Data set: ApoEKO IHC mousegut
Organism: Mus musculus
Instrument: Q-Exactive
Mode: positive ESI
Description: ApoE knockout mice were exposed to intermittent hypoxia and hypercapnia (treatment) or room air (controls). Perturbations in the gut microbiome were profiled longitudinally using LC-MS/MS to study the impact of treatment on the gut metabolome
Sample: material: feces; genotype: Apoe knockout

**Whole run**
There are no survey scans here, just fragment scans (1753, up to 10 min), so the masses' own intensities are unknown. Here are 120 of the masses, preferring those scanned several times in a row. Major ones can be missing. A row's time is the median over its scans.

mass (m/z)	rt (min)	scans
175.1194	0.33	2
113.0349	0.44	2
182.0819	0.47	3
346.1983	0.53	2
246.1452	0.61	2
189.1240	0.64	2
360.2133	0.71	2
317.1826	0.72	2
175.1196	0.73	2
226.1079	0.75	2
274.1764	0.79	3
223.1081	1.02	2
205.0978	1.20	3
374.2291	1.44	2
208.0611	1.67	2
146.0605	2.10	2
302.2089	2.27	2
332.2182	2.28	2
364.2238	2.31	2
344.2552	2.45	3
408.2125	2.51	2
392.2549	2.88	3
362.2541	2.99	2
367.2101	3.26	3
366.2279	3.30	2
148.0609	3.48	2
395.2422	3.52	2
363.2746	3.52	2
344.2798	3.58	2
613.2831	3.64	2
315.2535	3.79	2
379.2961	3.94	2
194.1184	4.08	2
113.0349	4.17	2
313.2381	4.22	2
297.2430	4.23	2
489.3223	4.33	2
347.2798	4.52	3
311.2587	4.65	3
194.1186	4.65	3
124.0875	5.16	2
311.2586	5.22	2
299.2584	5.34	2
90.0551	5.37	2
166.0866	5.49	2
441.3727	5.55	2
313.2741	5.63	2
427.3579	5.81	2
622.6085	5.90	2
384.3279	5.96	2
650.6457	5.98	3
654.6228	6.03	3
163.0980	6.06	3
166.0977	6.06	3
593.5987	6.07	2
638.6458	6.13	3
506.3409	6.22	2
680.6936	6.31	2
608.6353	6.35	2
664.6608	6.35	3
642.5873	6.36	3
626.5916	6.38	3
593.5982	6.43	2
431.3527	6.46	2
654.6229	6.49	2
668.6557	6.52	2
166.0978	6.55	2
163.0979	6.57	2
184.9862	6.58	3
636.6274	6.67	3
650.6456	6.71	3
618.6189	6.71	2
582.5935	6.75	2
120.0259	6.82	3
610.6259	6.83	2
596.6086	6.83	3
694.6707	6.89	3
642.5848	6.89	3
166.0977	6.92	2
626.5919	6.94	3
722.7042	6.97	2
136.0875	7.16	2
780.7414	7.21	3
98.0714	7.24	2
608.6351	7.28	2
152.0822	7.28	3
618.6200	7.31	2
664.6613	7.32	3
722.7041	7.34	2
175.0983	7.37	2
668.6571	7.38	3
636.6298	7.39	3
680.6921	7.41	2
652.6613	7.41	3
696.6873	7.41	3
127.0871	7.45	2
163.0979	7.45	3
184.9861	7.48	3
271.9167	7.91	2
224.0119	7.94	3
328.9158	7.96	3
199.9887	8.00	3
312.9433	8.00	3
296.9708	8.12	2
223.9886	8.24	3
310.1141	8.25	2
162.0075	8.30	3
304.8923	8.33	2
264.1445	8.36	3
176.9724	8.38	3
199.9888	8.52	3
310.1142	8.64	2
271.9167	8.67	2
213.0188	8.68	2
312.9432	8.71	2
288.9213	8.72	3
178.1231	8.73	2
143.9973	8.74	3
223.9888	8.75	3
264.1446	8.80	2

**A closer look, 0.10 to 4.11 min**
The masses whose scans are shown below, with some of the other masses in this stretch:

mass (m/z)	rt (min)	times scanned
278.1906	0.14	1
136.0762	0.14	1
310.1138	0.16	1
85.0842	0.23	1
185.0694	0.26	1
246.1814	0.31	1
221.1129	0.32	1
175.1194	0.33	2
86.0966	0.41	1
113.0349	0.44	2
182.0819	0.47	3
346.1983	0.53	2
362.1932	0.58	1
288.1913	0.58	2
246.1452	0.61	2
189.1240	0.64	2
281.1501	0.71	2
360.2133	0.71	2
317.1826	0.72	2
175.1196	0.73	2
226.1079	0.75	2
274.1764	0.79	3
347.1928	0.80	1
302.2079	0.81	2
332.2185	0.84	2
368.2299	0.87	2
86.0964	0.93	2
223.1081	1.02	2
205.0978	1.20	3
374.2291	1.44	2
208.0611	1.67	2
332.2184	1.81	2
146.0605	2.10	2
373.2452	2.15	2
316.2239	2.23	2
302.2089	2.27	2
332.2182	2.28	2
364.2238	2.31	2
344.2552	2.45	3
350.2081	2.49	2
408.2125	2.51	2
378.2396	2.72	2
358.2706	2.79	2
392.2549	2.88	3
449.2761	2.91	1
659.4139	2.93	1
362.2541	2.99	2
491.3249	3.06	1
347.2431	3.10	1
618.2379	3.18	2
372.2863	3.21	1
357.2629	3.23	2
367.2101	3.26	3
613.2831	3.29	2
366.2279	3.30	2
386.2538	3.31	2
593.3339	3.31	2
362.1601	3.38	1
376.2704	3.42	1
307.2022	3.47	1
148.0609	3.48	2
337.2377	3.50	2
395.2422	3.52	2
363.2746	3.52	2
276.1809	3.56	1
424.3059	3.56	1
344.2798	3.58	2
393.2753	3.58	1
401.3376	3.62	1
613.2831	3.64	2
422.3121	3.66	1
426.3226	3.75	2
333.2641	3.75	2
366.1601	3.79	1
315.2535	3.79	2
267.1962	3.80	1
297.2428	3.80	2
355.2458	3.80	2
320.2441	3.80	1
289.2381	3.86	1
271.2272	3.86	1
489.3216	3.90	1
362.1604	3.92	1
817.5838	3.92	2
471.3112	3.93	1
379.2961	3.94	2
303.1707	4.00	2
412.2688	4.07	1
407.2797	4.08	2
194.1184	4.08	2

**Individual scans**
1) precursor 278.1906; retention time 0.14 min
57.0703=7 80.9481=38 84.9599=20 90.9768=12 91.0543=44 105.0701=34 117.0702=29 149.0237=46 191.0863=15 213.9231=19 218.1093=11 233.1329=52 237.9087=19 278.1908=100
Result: Ion formula C20H24N+; adduct and structure open.
Assigned peaks:
- 57.0703 C4H9+
- 91.0543 C7H7+
- 105.0701 C8H9+
- 117.0702 C9H9+
- 191.0863 C15H11+
- 218.1093 C17H14+•
- 233.1329 C18H17+
- 278.1908 C20H24N+ (precursor)

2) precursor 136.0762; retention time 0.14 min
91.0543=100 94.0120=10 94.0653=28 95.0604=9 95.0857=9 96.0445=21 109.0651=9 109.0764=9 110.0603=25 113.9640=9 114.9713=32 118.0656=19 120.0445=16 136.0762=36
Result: Ion formula C8H10NO+; adduct and structure open.
Assigned peaks:
- 91.0543 C7H7+
- 94.0653 C6H8N+
- 96.0445 C5H6NO+
- 109.0651 C7H9O+
- 110.0603 C6H8NO+
- 118.0656 C8H8N+
- 120.0445 C7H6NO+
- 136.0762 C8H10NO+ (precursor)

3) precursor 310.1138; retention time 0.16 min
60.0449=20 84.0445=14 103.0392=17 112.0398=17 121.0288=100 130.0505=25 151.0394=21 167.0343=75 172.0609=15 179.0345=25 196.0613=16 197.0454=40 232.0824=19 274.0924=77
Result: Putatively N-acetylneuraminate (C11H19NO9, [M+H]+): OC(CO)C(O)C1OC(O)(C(=O)O)CC(O)C1N=C(C)O Alternative with the same formula: Aceneuramic acid (CC(=O)NC(C(O)CC(=O)C(=O)O)C(O)C(O)C(O)CO).
Assigned peaks:
- 60.0449 C2H6NO+
- 84.0445 C4H6NO+
- 103.0392 C4H7O3+
- 112.0398 C5H6NO2+
- 121.0288 C7H5O2+
- 130.0505 C5H8NO3+
- 151.0394 C8H7O3+
- 167.0343 C8H7O4+
- 172.0609 C7H10NO4+
- 179.0345 C9H7O4+
- 196.0613 C9H10NO4+
- 197.0454 C9H9O5+
- 232.0824 C9H14NO6+
- 274.0924 C11H16NO7+

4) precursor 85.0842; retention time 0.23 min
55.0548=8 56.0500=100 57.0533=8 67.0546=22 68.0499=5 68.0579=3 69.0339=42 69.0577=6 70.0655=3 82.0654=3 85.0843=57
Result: Ion formula C5H10N+; adduct and structure open. What was isolated is the M+1 isotope of that ion.

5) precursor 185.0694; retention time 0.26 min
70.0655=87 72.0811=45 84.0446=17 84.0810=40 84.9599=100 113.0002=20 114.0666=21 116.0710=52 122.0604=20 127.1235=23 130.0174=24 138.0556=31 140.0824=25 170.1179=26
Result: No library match. Formula: undetermined. Small ions: 138.0556 C7H8NO2+, 122.0604 C7H8NO+, 116.0710 C5H10NO2+, 84.0446 C4H6NO+, 72.0811 C4H10N+, 70.0655 C4H8N+. Often a marker: 84.0446 (glutamate or glutamine fragment), 70.0655 (proline immonium); isomers are possible.

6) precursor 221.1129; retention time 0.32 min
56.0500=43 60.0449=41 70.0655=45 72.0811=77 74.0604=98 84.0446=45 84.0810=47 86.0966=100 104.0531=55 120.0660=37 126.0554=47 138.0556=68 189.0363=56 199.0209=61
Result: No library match. Tentative formulas, best first: C8H17N2O5+, score 0.72. Top candidate: [M+H]+ of C8H16N2O5. Under C8H17N2O5+: fragments: 138.0556 C7H8NO2+, 126.0554 C6H8NO2+, 120.0660 C4H10NO3+, 86.0966 C5H12N+, 84.0810 C5H10N+, 84.0446 C4H6NO+, 74.0604 C3H8NO+, 72.0811 C4H10N+, 70.0655 C4H8N+, 60.0449 C2H6NO+, 56.0500 C3H6N+.

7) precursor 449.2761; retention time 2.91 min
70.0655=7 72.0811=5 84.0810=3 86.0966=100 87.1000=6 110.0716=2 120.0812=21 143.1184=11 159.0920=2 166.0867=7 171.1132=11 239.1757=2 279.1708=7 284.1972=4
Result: Ion C23H37N4O5+, likely [M+H]+ of C23H36N4O5; structure open.
Assigned peaks:
- 70.0655 C4H8N+
- 72.0811 C4H10N+
- 86.0966 C5H12N+
- 120.0812 C8H10N+
- 143.1184 C7H15N2O+
- 166.0867 C9H12NO2+
- 171.1132 C8H15N2O2+
- 279.1708 C15H23N2O3+

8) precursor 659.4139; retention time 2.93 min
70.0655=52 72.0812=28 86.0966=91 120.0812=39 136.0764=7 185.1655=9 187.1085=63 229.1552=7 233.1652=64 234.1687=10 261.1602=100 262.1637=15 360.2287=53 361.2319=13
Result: Ion C34H55N6O7+, likely [M+H]+ of C34H54N6O7; structure open.
Assigned peaks:
- 70.0655 C4H8N+
- 72.0812 C4H10N+
- 86.0966 C5H12N+
- 120.0812 C8H10N+
- 136.0764 C8H10NO+
- 185.1655 C10H21N2O+
- 187.1085 C8H15N2O3+
- 229.1552 C11H21N2O3+
- 233.1652 C14H21N2O+
- 261.1602 C15H21N2O2+
- 360.2287 C20H30N3O3+

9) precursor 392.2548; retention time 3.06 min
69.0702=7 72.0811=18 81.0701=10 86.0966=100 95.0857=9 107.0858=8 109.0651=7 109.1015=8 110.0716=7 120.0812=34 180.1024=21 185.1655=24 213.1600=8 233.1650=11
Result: Ion C21H34N3O4+, likely [M+H]+ of C21H33N3O4; structure open.
Assigned peaks:
- 69.0702 C5H9+
- 72.0811 C4H10N+
- 81.0701 C6H9+
- 86.0966 C5H12N+
- 95.0857 C7H11+
- 107.0858 C8H11+
- 109.0651 C7H9O+
- 109.1015 C8H13+
- 110.0716 C5H8N3+
- 120.0812 C8H10N+
- 180.1024 C10H14NO2+
- 185.1655 C10H21N2O+
- 213.1600 C11H21N2O2+
- 233.1650 C14H21N2O+

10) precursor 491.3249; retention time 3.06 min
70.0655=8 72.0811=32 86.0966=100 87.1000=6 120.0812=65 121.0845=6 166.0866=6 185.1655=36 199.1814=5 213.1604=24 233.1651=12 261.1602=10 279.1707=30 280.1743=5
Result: Ion C26H43N4O5+, likely [M+H]+ of C26H42N4O5; structure open. Likely class: Polypeptides.
Assigned peaks:
- 70.0655 C4H8N+
- 72.0811 C4H10N+
- 86.0966 C5H12N+
- 120.0812 C8H10N+
- 166.0866 C9H12NO2+
- 185.1655 C10H21N2O+
- 199.1814 C11H23N2O+
- 213.1604 C11H21N2O2+
- 233.1651 C14H21N2O+
- 261.1602 C15H21N2O2+
- 279.1707 C15H23N2O3+

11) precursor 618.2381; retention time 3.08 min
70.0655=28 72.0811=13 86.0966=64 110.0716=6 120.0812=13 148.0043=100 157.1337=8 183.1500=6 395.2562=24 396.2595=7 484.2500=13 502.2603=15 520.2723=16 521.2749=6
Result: Ion C26H45NNaO10S2+, likely [M+Na]+ of C26H45NO10S2; structure open. Likely class: Steroids and steroid derivatives.
Structure candidates for C26H45NO10S2 [M+Na]+, most likely first:
- CC(CCC(=O)NCCS(=O)(=O)O)C1CCC2C3C(OS(=O)(=O)O)CC4CC(O)CCC4(C)C3CC(O)C12C (0.10)
- 3-Sulfocholyltaurine, CC(CCC(=O)NCCS(=O)(=O)O)C1CCC2C3C(O)CC4CC(OS(=O)(=O)O)CCC4(C)C3CC(O)C12C (0.09)
- CC(CCC(=O)NCCS(=O)(=O)O)C1CCC2C3C(OS(=O)(=O)O)C(O)C4CC(O)CCC4(C)C3CCC12C (0.06)
- something else (0.75)
Assigned peaks:
- 70.0655 C4H8N+
- 72.0811 C4H10N+
- 86.0966 C5H12N+
- 120.0812 C8H10N+
- 484.2500 C25H40O7S+•
- 520.2723 C26H43NNaO6S+

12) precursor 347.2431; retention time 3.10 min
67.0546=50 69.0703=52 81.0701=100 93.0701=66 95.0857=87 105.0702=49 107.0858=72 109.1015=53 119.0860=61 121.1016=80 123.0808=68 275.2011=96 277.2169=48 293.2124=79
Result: Ion C18H35O6+, likely [M+H]+ of C18H34O6; structure open.
Assigned peaks:
- 67.0546 C5H7+
- 69.0703 C5H9+
- 81.0701 C6H9+
- 93.0701 C7H9+
- 95.0857 C7H11+
- 105.0702 C8H9+
- 107.0858 C8H11+
- 109.1015 C8H13+
- 119.0860 C9H11+
- 121.1016 C9H13+
- 123.0808 C8H11O+
- 275.2011 C18H27O2+
- 293.2124 C18H29O3+

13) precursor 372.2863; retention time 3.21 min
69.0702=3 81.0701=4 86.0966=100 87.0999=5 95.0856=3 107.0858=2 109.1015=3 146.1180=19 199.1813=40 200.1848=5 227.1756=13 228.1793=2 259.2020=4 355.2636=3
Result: Ion C19H38N3O4+, likely [M+H]+ of C19H37N3O4; structure open.
Assigned peaks:
- 86.0966 C5H12N+
- 146.1180 C7H16NO2+
- 199.1813 C11H23N2O+
- 227.1756 C12H23N2O2+
- 259.2020 C13H27N2O3+

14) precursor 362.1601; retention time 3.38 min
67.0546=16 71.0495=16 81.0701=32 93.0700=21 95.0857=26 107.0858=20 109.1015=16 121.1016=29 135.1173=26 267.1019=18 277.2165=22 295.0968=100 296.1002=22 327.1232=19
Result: Ion C19H24NO6+, likely [M+NH4]+ of C19H20O6; structure open.
Assigned peaks:
- 67.0546 C5H7+
- 71.0495 C4H7O+
- 81.0701 C6H9+
- 93.0700 C7H9+
- 95.0857 C7H11+
- 107.0858 C8H11+
- 109.1015 C8H13+
- 121.1016 C9H13+
- 135.1173 C10H15+
- 267.1019 C17H15O3+
- 295.0968 C18H15O4+
- 327.1232 C19H19O5+

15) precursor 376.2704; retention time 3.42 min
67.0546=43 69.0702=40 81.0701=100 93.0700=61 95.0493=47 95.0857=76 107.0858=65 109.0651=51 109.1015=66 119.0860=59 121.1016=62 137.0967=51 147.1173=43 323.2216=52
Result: Ion formula C19H38NO6+; adduct and structure open.
Assigned peaks:
- 67.0546 C5H7+
- 69.0702 C5H9+
- 81.0701 C6H9+
- 93.0700 C7H9+
- 95.0493 C6H7O+
- 95.0857 C7H11+
- 107.0858 C8H11+
- 109.0651 C7H9O+
- 109.1015 C8H13+
- 119.0860 C9H11+
- 121.1016 C9H13+
- 137.0967 C9H13O+
- 147.1173 C11H15+
- 323.2216 C19H31O4+

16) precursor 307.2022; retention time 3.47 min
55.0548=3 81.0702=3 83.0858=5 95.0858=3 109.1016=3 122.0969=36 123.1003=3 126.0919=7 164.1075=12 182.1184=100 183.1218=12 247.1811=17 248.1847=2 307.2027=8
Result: Tentative composition C17H27N2O3+.
Assigned peaks:
- 83.0858 C6H11+
- 122.0969 C8H12N+
- 126.0919 C7H12NO+
- 164.1075 C10H14NO+
- 182.1184 C10H16NO2+
- 247.1811 C15H23N2O+
- 307.2027 C17H27N2O3+ (precursor)

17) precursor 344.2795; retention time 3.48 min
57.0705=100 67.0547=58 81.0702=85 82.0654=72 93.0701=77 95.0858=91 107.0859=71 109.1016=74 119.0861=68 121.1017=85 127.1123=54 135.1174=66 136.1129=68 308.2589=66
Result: Level 3: related to FA 18:1;O2, with +CH3N (+29.0265 Da). That gives C19H37NO4 ([M+H]+). The scaffold is a hypothesis.
Assigned peaks:
- 57.0705 C4H9+
- 67.0547 C5H7+
- 81.0702 C6H9+
- 93.0701 C7H9+
- 95.0858 C7H11+
- 107.0859 C8H11+
- 109.1016 C8H13+
- 119.0861 C9H11+
- 121.1017 C9H13+
- 135.1174 C10H15+
- 136.1129 C9H14N+
- 308.2589 C19H34NO2+

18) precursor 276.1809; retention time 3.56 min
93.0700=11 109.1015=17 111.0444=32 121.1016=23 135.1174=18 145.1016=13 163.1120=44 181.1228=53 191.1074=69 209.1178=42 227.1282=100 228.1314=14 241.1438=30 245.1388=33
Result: Ion formula C13H26NO5+; adduct and structure open.
Assigned peaks:
- 93.0700 C7H9+
- 109.1015 C8H13+
- 111.0444 C6H7O2+
- 121.1016 C9H13+
- 135.1174 C10H15+
- 145.1016 C11H13+
- 163.1120 C11H15O+
- 181.1228 C11H17O2+
- 191.1074 C12H15O2+
- 209.1178 C12H17O3+
- 227.1282 C12H19O4+
- 241.1438 C13H21O4+
- 245.1388 C12H21O5+

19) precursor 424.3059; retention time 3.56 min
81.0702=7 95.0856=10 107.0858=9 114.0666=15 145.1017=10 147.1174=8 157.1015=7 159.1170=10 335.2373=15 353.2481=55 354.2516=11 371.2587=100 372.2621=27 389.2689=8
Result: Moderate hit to 3-Dehydrocholic acid, C1(O)CC2CC(=O)CCC2(C)C2CC(O)C3(C)C(C(C)CCC(=O)O)CCC3C12; C24H38O5 as [M+NH4]+. The formula is firmer than the structure.
Assigned peaks:
- 81.0702 C6H9+
- 95.0856 C7H11+
- 107.0858 C8H11+
- 145.1017 C11H13+
- 147.1174 C11H15+
- 157.1015 C12H13+
- 159.1170 C12H15+
- 335.2373 C24H31O+
- 353.2481 C24H33O2+
- 371.2587 C24H35O3+

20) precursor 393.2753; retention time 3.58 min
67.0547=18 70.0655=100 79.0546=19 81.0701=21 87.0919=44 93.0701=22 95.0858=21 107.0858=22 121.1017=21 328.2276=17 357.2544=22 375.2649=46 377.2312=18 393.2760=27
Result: Ion C22H37N2O4+, likely [M+H]+ of C22H36N2O4; structure open.
Assigned peaks:
- 67.0547 C5H7+
- 70.0655 C4H8N+
- 79.0546 C6H7+
- 81.0701 C6H9+
- 87.0919 C4H11N2+
- 93.0701 C7H9+
- 95.0858 C7H11+
- 107.0858 C8H11+
- 121.1017 C9H13+
- 328.2276 C21H30NO2+
- 357.2544 C22H33N2O2+
- 375.2649 C22H35N2O3+
- 393.2760 C22H37N2O4+ (precursor)

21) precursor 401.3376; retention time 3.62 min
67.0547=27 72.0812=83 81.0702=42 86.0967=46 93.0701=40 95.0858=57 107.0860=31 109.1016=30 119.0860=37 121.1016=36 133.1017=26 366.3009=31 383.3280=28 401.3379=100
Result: Tentative composition C22H45N2O4+.
Assigned peaks:
- 67.0547 C5H7+
- 72.0812 C4H10N+
- 81.0702 C6H9+
- 86.0967 C5H12N+
- 93.0701 C7H9+
- 95.0858 C7H11+
- 107.0860 C8H11+
- 109.1016 C8H13+
- 119.0860 C9H11+
- 121.1016 C9H13+
- 133.1017 C10H13+
- 366.3009 C22H40NO3+
- 383.3280 C22H43N2O3+
- 401.3379 C22H45N2O4+ (precursor)

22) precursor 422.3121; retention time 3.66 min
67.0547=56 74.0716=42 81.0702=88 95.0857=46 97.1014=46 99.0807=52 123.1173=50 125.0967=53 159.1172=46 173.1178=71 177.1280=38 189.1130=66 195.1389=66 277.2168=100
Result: Ion formula C21H44NO7+; adduct and structure open.
Assigned peaks:
- 67.0547 C5H7+
- 81.0702 C6H9+
- 95.0857 C7H11+
- 97.1014 C7H13+
- 99.0807 C6H11O+
- 123.1173 C9H15+
- 125.0967 C8H13O+
- 159.1172 C12H15+
- 173.1178 C9H17O3+
- 177.1280 C12H17O+
- 189.1130 C9H17O4+
- 195.1389 C12H19O2+
- 277.2168 C18H29O2+

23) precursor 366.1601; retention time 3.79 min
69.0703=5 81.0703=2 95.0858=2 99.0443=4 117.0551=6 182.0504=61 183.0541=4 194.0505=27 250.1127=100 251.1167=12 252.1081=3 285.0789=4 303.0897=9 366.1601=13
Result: Ion C16H24N5O3S+, likely [M+H]+ of C16H23N5O3S; structure open. Likely class: Purine nucleosides.
Structure candidates for C16H23N5O3S [M+H]+, most likely first:
- CSc1nc(NCC=C(C)C)c2ncn(C3CC(O)C(CO)O3)c2n1 (in silico) (0.19)
- something else (0.81)
Assigned peaks:
- 69.0703 C5H9+
- 117.0551 C5H9O3+
- 182.0504 C6H8N5S+
- 194.0505 C7H8N5S+
- 250.1127 C11H16N5S+
- 366.1601 C16H24N5O3S+ (precursor)

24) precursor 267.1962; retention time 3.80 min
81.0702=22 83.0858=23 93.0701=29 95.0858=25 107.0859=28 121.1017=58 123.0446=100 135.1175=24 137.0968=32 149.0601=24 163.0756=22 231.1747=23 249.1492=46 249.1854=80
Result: Ion formula C16H27O3+; adduct and structure open.
Assigned peaks:
- 81.0702 C6H9+
- 83.0858 C6H11+
- 93.0701 C7H9+
- 95.0858 C7H11+
- 107.0859 C8H11+
- 121.1017 C9H13+
- 123.0446 C7H7O2+
- 135.1175 C10H15+
- 137.0968 C9H13O+
- 231.1747 C16H23O+
- 249.1854 C16H25O2+

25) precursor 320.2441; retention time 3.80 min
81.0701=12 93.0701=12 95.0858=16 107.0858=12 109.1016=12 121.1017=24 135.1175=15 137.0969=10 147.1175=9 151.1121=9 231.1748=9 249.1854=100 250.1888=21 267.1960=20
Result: Ion C16H34NO5+, likely [M+NH4]+ of C16H30O5; structure open.
Assigned peaks:
- 81.0701 C6H9+
- 93.0701 C7H9+
- 95.0858 C7H11+
- 107.0858 C8H11+
- 109.1016 C8H13+
- 121.1017 C9H13+
- 135.1175 C10H15+
- 137.0969 C9H13O+
- 147.1175 C11H15+
- 151.1121 C10H15O+
- 231.1748 C16H23O+
- 249.1854 C16H25O2+
- 267.1960 C16H27O3+

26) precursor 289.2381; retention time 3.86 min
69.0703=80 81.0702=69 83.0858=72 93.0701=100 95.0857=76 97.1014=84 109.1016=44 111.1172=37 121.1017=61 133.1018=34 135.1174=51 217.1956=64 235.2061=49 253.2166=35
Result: Ion C16H33O4+, likely [M+H]+ of C16H32O4; structure open.
Assigned peaks:
- 69.0703 C5H9+
- 81.0702 C6H9+
- 83.0858 C6H11+
- 93.0701 C7H9+
- 95.0857 C7H11+
- 97.1014 C7H13+
- 109.1016 C8H13+
- 111.1172 C8H15+
- 121.1017 C9H13+
- 133.1018 C10H13+
- 135.1174 C10H15+
- 217.1956 C16H25+
- 235.2061 C16H27O+
- 253.2166 C16H29O2+

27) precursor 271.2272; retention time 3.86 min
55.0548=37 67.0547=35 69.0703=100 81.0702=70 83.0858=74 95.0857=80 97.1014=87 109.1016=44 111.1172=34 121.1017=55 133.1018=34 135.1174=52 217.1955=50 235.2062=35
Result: Comes out with scan 26, and together they fit one molecule, C16H32O4, as [M+H]+ there and [M+H-H2O]+ here. So this ion is probably C16H31O3+.
Assigned peaks:
- 55.0548 C4H7+
- 67.0547 C5H7+
- 69.0703 C5H9+
- 81.0702 C6H9+
- 83.0858 C6H11+
- 95.0857 C7H11+
- 97.1014 C7H13+
- 109.1016 C8H13+
- 111.1172 C8H15+
- 121.1017 C9H13+
- 133.1018 C10H13+
- 135.1174 C10H15+
- 217.1955 C16H25+
- 235.2062 C16H27O+

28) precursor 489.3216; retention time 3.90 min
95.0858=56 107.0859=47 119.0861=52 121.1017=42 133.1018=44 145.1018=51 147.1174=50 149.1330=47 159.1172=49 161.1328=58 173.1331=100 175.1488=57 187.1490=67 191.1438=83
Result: Ion C29H45O6+, likely [M+H]+ of C29H44O6; structure open.
Structure candidates for C29H44O6 [M+H]+, most likely first:
- CC1(C)CCC2(C(=O)O)CCC3=C(CCC4C3(C)CCC3C4(C)CC(O)C(O)C3(C)C(=O)O)C2C1 (0.16)
- something else (0.84)
Assigned peaks:
- 95.0858 C7H11+
- 107.0859 C8H11+
- 119.0861 C9H11+
- 121.1017 C9H13+
- 133.1018 C10H13+
- 145.1018 C11H13+
- 147.1174 C11H15+
- 149.1330 C11H17+
- 159.1172 C12H15+
- 161.1328 C12H17+
- 173.1331 C13H17+
- 175.1488 C13H19+
- 187.1490 C14H19+
- 191.1438 C13H19O+

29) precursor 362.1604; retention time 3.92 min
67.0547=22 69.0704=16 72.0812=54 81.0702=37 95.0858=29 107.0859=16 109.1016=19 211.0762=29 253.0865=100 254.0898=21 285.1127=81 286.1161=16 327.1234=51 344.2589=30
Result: Ion formula C19H24NO6+; adduct and structure open.
Assigned peaks:
- 67.0547 C5H7+
- 69.0704 C5H9+
- 81.0702 C6H9+
- 95.0858 C7H11+
- 107.0859 C8H11+
- 109.1016 C8H13+
- 211.0762 C14H11O2+
- 253.0865 C16H13O3+
- 285.1127 C17H17O4+
- 327.1234 C19H19O5+

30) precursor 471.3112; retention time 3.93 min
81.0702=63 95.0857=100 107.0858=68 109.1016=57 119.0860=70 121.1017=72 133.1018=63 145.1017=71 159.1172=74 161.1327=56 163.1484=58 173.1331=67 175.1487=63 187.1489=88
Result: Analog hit: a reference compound | CC1(C(=O)O)CCC2(C)CCC3(C)C(=C2C1)CC(=O)C1C2(C)CCC(=O)C(C)(C)C2CCC13C | [M+H]+ | delta +1.9793 | +O -CH2. Ion C29H43O5+, neutral C29H42O5. The formula is firmer than the structure.
Assigned peaks:
- 81.0702 C6H9+
- 95.0857 C7H11+
- 107.0858 C8H11+
- 109.1016 C8H13+
- 119.0860 C9H11+
- 121.1017 C9H13+
- 133.1018 C10H13+
- 145.1017 C11H13+
- 159.1172 C12H15+
- 161.1327 C12H17+
- 163.1484 C12H19+
- 173.1331 C13H17+
- 175.1487 C13H19+
- 187.1489 C14H19+

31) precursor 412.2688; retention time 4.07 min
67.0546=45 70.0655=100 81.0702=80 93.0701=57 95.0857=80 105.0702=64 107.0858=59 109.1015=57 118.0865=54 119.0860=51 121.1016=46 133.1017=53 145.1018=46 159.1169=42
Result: Ion formula C22H38NO6+; adduct and structure open.
Assigned peaks:
- 67.0546 C5H7+
- 70.0655 C4H8N+
- 81.0702 C6H9+
- 93.0701 C7H9+
- 95.0857 C7H11+
- 105.0702 C8H9+
- 107.0858 C8H11+
- 109.1015 C8H13+
- 118.0865 C5H12NO2+
- 119.0860 C9H11+
- 121.1016 C9H13+
- 133.1017 C10H13+
- 145.1018 C11H13+
- 159.1169 C12H15+

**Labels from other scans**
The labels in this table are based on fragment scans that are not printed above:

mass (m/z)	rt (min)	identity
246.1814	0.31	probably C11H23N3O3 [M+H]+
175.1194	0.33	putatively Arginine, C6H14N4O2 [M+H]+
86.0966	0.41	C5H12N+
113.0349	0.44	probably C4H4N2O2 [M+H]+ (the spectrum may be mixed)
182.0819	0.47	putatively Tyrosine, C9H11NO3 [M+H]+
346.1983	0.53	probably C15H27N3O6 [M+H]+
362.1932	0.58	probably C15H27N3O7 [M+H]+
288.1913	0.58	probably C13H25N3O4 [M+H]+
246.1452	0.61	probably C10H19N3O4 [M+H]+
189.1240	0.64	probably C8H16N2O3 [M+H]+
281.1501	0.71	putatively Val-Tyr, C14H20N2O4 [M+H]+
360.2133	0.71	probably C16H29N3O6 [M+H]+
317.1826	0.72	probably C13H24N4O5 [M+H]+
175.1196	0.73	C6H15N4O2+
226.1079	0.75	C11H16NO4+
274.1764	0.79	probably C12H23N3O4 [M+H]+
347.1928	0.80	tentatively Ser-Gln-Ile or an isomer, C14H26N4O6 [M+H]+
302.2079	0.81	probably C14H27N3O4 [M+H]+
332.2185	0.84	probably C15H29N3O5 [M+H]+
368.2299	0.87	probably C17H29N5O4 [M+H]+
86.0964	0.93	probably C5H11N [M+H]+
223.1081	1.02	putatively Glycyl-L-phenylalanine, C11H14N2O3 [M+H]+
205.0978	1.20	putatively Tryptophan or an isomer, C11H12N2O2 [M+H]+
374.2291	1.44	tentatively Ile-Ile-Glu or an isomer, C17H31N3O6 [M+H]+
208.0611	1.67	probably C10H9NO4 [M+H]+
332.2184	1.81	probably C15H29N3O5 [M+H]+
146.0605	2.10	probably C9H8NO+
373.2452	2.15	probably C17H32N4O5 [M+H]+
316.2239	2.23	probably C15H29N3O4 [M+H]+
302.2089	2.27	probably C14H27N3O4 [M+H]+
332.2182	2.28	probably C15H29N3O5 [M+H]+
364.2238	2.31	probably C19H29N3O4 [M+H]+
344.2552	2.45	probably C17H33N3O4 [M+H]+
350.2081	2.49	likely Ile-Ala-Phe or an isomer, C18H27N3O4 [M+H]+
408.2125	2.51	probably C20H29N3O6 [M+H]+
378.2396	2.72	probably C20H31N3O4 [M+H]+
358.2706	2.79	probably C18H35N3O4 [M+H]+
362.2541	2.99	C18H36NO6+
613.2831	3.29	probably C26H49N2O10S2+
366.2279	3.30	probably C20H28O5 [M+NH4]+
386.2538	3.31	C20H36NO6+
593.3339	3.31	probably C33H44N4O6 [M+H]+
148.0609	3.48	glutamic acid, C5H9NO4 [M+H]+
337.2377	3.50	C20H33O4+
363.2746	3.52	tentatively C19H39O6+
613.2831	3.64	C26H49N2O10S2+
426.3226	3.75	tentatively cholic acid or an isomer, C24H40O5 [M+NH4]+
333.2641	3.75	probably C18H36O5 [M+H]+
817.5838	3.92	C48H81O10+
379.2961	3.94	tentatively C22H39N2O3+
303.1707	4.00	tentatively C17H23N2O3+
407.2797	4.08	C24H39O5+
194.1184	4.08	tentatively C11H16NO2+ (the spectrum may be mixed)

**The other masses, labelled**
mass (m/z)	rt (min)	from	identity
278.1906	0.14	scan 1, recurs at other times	C20H24N+ (perhaps background, or a peak's tail)
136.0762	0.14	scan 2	C8H10NO+
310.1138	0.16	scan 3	putatively N-acetylneuraminate or an isomer, C11H19NO9 [M+H]+
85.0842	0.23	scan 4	perhaps an isotope peak of C5H10N+
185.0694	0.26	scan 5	unassigned
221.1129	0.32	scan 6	unassigned
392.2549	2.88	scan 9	probably C21H33N3O4 [M+H]+
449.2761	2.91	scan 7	probably C23H36N4O5 [M+H]+
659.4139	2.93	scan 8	probably C34H54N6O7 [M+H]+
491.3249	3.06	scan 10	probably C26H42N4O5 [M+H]+
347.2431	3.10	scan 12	probably C18H34O6 [M+H]+
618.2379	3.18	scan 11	probably C26H45NO10S2 [M+Na]+
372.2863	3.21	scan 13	probably C19H37N3O4 [M+H]+
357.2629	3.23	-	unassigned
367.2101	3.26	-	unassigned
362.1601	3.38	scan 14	probably C19H20O6 [M+NH4]+
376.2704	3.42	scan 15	C19H38NO6+
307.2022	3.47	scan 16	tentatively C17H27N2O3+
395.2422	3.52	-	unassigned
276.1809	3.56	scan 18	C13H26NO5+
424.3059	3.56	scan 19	tentatively 3-Dehydrocholic acid or an isomer, C24H38O5 [M+NH4]+
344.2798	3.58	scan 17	probably C19H37NO4 [M+H]+
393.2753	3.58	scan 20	probably C22H36N2O4 [M+H]+
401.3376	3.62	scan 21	tentatively C22H45N2O4+
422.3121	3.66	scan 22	C21H44NO7+
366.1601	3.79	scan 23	probably C16H23N5O3S [M+H]+
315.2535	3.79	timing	probably [M+H-H2O]+ of the molecule that gives 333.2641 (C18H36O5)
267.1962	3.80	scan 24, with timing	probably [M+H-2H2O]+ of the molecule that gives 320.2441 (C16H30O5)
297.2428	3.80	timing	probably [M+H-2H2O]+ of the molecule that gives 333.2641 (C18H36O5)
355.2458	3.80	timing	probably [M+Na]+ of the molecule that gives 333.2641 (C18H36O5)
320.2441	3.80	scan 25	probably C16H30O5 [M+NH4]+
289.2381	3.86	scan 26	probably C16H32O4 [M+H]+
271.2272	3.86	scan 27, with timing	probably [M+H-H2O]+ of the molecule that gives 289.2381 (C16H32O4)
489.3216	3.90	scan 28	probably C29H44O6 [M+H]+
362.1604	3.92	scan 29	C19H24NO6+
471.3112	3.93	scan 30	probably C29H42O5 [M+H]+
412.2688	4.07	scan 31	C22H38NO6+

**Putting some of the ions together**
- At 3.75 min, 4 masses probably come from one molecule, C18H36O5: 333.2641 [M+H]+, 355.2458 [M+Na]+, 315.2535 [M+H-H2O]+ and 297.2428 [M+H-2H2O]+.
- At 3.80 min, 2 masses probably come from one molecule, C16H30O5: 320.2441 [M+NH4]+ and 267.1962 [M+H-2H2O]+.
- At 3.86 min, 2 masses probably come from one molecule, C16H32O4: 289.2381 [M+H]+ and 271.2272 [M+H-H2O]+.